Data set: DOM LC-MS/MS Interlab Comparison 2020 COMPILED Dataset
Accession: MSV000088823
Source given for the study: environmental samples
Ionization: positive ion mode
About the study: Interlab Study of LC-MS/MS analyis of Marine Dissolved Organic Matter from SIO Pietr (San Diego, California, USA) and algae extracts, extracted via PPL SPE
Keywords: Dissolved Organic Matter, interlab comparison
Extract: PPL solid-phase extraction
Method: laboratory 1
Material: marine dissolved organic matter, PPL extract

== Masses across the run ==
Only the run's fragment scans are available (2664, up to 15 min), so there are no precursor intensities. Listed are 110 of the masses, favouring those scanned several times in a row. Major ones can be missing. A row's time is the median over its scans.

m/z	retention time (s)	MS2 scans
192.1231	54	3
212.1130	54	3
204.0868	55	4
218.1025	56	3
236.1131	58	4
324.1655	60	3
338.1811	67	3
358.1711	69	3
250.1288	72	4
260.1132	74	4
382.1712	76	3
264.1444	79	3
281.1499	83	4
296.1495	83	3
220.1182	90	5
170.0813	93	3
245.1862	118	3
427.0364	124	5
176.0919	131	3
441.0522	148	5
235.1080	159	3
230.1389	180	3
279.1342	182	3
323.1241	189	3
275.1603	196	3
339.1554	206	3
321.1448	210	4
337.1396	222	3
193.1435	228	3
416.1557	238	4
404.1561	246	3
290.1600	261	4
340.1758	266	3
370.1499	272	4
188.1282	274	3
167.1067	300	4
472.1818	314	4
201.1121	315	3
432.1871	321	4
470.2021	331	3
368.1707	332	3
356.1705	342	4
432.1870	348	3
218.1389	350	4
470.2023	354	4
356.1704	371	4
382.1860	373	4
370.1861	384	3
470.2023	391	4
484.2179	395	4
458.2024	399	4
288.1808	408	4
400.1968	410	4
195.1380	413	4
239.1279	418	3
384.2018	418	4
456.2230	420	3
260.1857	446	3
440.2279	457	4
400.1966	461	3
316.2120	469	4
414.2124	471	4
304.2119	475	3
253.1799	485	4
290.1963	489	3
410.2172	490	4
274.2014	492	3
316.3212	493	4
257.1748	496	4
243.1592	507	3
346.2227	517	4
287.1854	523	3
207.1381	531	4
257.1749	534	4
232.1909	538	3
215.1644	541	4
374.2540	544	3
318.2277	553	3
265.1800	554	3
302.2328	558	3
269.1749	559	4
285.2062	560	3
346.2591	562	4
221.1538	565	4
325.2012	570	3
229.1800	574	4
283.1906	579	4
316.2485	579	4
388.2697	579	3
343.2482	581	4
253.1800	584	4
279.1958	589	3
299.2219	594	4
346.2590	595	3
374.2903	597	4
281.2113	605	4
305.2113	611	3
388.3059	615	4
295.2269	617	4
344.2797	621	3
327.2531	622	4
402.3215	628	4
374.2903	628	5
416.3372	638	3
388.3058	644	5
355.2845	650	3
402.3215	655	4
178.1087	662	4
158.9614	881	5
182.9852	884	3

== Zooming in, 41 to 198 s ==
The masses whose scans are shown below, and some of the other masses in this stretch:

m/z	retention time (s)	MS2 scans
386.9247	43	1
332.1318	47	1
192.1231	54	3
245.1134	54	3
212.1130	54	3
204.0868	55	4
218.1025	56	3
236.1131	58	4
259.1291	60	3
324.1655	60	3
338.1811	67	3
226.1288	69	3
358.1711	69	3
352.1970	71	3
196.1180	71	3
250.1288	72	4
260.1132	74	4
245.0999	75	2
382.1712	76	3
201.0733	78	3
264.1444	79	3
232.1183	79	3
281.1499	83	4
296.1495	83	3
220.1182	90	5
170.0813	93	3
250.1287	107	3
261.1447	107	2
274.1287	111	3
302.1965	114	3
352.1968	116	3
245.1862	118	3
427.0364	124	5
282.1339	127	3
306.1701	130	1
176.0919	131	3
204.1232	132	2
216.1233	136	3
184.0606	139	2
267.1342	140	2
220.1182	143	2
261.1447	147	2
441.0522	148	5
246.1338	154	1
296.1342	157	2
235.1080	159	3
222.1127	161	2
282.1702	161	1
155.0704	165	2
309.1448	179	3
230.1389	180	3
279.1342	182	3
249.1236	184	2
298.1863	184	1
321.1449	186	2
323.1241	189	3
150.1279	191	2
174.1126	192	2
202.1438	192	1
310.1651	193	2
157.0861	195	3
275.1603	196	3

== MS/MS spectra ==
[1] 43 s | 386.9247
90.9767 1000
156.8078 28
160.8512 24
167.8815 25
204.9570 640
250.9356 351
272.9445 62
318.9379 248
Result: Likely inorganic or metal-containing ion.

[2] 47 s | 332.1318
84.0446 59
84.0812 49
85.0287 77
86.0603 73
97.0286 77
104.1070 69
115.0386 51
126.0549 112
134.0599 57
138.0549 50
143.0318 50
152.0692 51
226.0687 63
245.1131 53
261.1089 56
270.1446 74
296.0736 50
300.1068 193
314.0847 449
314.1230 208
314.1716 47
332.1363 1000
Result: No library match. No confident formula. Losses from the precursor: CH4O to 300.1068, C6H12O6 to 152.0692. Fragments with one fitting formula: 126.0549 C6H8NO2+, 104.1070 C5H14NO+, 97.0286 C5H5O2+, 86.0603 C4H8NO+, 85.0287 C4H5O2+.

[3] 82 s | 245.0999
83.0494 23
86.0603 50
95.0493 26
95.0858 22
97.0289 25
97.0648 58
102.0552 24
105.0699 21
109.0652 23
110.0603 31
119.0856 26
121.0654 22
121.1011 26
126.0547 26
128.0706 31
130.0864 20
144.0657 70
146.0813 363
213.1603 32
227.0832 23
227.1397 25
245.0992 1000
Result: The ion is C9H18NaO6+. Another ion of the same compound would help confirm this.

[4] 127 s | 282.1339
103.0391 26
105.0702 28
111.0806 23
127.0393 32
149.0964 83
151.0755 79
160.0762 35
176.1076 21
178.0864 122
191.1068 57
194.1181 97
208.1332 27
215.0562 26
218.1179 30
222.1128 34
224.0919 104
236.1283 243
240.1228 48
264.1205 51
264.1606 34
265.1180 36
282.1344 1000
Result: Fragments: 236.1283 C13H18NO3+, 224.0919 C11H14NO4+, 194.1181 C11H16NO2+, 178.0864 C10H12NO2+, 151.0755 C9H11O2+, 149.0964 C10H13O+. C14H20NO5+; most likely C14H19NO5 as [M+H]+. No structure assigned.

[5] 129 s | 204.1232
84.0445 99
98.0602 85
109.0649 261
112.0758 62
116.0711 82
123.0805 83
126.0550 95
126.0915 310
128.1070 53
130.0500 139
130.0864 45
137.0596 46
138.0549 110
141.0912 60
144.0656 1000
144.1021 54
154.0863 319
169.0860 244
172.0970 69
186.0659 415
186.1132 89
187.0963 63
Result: Assigned ions: 154.0863 C8H12NO2+, 144.0656 C6H10NO3+, 126.0915 C7H12NO+. The ion is C9H18NO4+.

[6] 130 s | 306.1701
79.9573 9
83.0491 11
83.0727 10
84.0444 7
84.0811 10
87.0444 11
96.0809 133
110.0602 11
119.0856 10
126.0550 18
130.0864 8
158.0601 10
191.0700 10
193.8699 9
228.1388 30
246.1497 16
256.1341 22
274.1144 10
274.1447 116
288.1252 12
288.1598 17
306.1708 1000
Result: Assigned ions: 274.1447 C16H20NO3+, 228.1388 C15H18NO+, 96.0809 C6H10N+. C17H24NO4+; most likely C17H23NO4 as [M+H]+. No structure assigned.
Structure candidates for C17H23NO4 [M+H]+, most likely first:
  0.19 COC1CC=C2CCN3CCCC4(O)COC(=O)C=C4C23C1
  0.81 something else

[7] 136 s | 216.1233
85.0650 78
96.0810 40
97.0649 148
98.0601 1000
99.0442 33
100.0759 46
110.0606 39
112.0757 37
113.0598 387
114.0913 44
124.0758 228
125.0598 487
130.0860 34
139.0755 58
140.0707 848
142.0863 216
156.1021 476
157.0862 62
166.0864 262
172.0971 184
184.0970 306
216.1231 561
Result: The ion is C10H18NO4+.

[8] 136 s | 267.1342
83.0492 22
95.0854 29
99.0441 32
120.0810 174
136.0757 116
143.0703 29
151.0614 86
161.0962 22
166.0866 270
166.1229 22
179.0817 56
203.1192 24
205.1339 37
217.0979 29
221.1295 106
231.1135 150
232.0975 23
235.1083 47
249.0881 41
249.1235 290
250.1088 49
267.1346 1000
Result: Peaks explained: 249.1235 C13H17N2O3+, 231.1135 C13H15N2O2+, 221.1295 C12H17N2O2+, 166.0866 C9H12NO2+, 136.0757 C8H10NO+, 120.0810 C8H10N+. C13H19N2O4+; most likely C13H18N2O4 as [M+H]+. No structure assigned. Class: Carboxylic acids and derivatives.

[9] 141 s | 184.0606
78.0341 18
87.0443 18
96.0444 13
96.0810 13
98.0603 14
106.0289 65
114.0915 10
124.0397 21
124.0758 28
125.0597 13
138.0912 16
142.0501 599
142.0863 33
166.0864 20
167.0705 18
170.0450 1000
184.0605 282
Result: Assigned ions: 170.0450 C7H8NO4+, 142.0501 C6H8NO3+, 106.0289 C6H4NO+. C8H10NO4+; most likely C8H9NO4 as [M+H]+. No structure assigned. Class: Pyridines and derivatives.
Structure candidates for C8H9NO4 [M+H]+, most likely first:
  0.16 methyl 5-(dihydroxymethyl)pyridine-2-carboxylate, COC(=O)c1ccc(C(O)O)cn1
  0.84 something else

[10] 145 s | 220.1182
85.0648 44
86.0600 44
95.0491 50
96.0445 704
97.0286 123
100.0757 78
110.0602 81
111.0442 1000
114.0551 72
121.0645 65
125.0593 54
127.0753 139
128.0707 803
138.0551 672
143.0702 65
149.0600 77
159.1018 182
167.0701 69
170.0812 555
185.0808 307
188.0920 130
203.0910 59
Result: Assigned ions: 128.0707 C6H10NO2+, 111.0442 C6H7O2+, 96.0445 C5H6NO+. The ion is C9H18NO5+. Class: Organooxygen compounds.

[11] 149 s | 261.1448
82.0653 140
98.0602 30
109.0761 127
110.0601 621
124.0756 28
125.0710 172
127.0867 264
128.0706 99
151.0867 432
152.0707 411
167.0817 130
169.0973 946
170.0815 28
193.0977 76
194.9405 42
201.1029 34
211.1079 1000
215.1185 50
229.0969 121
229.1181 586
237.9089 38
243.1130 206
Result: Assigned product ions: 211.1079 C10H15N2O3+, 169.0973 C8H13N2O2+, 110.0601 C6H8NO+. C11H21N2O5+; most likely C11H20N2O5 as [M+H]+. No structure assigned. Class: Organooxygen compounds.

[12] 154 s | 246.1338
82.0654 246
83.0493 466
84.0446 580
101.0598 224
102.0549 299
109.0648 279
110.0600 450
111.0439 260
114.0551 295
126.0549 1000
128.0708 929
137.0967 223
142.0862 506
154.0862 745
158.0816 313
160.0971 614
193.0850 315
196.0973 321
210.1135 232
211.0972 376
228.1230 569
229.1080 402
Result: Assigned ions: 160.0971 C7H14NO3+, 154.0862 C8H12NO2+, 128.0708 C6H10NO2+, 126.0549 C6H8NO2+. The ion is C11H20NO5+.

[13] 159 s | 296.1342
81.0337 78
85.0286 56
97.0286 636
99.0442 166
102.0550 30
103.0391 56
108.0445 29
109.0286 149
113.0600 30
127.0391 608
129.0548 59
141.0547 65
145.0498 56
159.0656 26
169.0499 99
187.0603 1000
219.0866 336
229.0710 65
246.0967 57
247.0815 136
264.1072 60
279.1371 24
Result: Fragment formulas: 219.0866 C9H15O6+, 187.0603 C8H11O5+, 127.0391 C6H7O3+, 97.0286 C5H5O2+. C11H22NO8+; most likely C11H18O8 as [M+NH4]+. No structure assigned.

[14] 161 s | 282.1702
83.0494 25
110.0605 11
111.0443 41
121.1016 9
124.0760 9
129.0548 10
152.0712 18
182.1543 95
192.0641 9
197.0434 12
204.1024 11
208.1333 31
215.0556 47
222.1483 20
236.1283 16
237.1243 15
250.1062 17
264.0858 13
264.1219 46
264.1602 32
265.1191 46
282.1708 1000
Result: Peaks explained: 264.1602 C15H22NO3+, 222.1483 C13H20NO2+, 208.1333 C12H18NO2+, 182.1543 C11H20NO+, 111.0443 C6H7O2+, 83.0494 C5H7O+. The ion is C15H24NO4+.

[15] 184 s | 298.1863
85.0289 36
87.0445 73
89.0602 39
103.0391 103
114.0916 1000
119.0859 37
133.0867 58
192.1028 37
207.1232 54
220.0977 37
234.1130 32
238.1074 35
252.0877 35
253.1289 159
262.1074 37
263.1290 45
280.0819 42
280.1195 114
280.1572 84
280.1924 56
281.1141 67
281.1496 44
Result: The ion is C12H28NO7+. A better scan would help confirm this.

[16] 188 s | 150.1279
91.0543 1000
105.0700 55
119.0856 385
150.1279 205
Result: Fragment formulas: 119.0856 C9H11+, 105.0700 C8H9+, 91.0543 C7H7+. The ion is C10H16N+. Class: Benzene and substituted derivatives.

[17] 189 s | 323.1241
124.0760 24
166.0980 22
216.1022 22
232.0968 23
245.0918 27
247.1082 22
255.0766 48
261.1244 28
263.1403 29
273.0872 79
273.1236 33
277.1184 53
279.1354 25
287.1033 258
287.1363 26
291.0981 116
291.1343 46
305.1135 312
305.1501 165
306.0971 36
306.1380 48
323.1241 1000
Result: Assigned ions: 305.1135 C15H17N2O5+, 291.0981 C14H15N2O5+, 287.1033 C15H15N2O4+, 277.1184 C14H17N2O4+, 273.0872 C14H13N2O4+, 255.0766 C14H11N2O3+. The ion is C15H19N2O6+.

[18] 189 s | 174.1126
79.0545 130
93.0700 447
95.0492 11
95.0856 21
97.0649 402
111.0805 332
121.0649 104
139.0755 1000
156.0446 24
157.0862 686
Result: Peaks explained: 157.0862 C8H13O3+, 139.0755 C8H11O2+, 93.0700 C7H9+. C8H16NO3+; most likely C8H12O3 as [M+NH4]+. No structure assigned.

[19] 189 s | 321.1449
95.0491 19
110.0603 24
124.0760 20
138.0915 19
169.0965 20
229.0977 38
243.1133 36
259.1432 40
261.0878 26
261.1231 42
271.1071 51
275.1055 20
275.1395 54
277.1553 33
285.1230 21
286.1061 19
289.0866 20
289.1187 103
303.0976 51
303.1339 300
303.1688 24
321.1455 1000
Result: Fragment formulas: 303.1339 C16H19N2O4+, 289.1187 C15H17N2O4+, 275.1395 C15H19N2O3+. The ion is C16H21N2O5+.

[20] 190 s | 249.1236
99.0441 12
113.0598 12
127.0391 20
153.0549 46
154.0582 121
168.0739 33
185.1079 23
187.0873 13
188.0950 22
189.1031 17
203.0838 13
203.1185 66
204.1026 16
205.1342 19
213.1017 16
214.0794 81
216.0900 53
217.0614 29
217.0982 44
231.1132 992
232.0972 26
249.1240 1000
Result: Assigned ions: 231.1132 C13H15N2O2+, 203.1185 C12H15N2O+. C13H17N2O3+; most likely C13H16N2O3 as [M+H]+. No structure assigned.
Structure candidates for C13H16N2O3 [M+H]+, most likely first:
  0.07 CC1=C(N2CC2)C(=O)C(CCO)=C(N2CC2)C1=O
  0.07 Cc1c(CO)c2c(n1C)C(=O)C=C(N(C)C)C2=O
  0.86 something else

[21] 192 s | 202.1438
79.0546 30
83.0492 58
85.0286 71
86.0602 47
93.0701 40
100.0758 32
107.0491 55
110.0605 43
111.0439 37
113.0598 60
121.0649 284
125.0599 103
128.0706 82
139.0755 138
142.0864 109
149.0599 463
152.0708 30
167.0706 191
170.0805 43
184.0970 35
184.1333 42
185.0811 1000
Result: Fragment formulas: 142.0864 C7H12NO2+, 139.0755 C8H11O2+, 128.0706 C6H10NO2+, 125.0599 C7H9O2+, 121.0649 C8H9O+, 85.0286 C4H5O2+. Tentative composition C10H20NO3+. Much of the strong signal is not assigned to this ion.

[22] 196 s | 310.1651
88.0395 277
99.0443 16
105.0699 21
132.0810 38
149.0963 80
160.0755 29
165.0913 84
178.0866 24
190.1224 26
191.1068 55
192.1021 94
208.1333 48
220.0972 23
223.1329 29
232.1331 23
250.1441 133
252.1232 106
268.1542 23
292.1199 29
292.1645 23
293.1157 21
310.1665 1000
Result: Assigned ions: 252.1232 C13H18NO4+, 250.1441 C14H20NO3+, 192.1021 C11H14NO2+, 88.0395 C3H6NO2+. The ion is C16H24NO5+.

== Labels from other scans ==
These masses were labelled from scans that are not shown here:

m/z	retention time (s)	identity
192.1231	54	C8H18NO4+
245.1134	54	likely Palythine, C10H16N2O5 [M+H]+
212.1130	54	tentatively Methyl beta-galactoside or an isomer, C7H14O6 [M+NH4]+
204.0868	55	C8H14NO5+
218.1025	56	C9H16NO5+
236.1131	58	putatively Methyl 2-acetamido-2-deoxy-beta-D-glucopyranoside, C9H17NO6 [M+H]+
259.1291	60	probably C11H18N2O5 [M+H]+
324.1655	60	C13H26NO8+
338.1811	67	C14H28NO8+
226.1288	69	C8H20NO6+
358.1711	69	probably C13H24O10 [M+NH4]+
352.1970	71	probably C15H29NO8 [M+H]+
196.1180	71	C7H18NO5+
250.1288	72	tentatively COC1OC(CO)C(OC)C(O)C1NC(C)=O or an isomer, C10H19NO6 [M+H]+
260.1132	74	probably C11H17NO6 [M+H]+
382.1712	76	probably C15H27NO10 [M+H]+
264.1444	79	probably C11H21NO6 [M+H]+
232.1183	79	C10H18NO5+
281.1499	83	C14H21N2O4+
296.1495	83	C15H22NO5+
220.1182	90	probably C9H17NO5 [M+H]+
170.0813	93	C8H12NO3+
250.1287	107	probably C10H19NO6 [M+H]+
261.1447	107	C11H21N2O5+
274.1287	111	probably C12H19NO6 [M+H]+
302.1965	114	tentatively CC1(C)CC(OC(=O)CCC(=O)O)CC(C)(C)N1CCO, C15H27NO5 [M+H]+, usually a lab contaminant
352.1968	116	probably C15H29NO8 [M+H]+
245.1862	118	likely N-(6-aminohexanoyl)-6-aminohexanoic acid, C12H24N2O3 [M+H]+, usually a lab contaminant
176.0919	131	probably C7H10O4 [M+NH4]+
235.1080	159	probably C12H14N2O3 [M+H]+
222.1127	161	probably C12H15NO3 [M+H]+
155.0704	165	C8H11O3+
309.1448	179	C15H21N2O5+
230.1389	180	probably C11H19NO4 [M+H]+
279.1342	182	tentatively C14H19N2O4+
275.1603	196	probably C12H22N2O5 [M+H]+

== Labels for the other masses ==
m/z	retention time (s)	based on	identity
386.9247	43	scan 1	probably an inorganic or metal-containing ion
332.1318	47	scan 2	unassigned
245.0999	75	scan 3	probably C9H18NaO6+
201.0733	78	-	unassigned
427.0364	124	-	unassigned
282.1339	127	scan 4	probably C14H19NO5 [M+H]+
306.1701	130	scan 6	probably C17H23NO4 [M+H]+
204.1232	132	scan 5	C9H18NO4+
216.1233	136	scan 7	C10H18NO4+
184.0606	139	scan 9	probably C8H9NO4 [M+H]+
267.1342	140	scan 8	probably C13H18N2O4 [M+H]+
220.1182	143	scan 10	C9H18NO5+
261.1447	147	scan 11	probably C11H20N2O5 [M+H]+
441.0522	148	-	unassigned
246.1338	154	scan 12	C11H20NO5+
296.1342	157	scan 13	probably C11H18O8 [M+NH4]+
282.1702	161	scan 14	C15H24NO4+
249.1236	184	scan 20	probably C13H16N2O3 [M+H]+
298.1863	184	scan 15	probably C12H28NO7+
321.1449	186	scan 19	C16H21N2O5+
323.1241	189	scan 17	C15H19N2O6+
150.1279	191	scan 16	C10H16N+
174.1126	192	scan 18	probably C8H12O3 [M+NH4]+
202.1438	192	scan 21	tentatively C10H20NO3+ (the spectrum may be mixed)
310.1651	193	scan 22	C16H24NO5+
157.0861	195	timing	probably [M+H]+ of the molecule that gives 174.1126 (C8H12O3)

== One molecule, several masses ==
- At 192 s, 2 masses probably come from one molecule, C8H12O3: 174.1126 [M+NH4]+ and 157.0861 [M+H]+.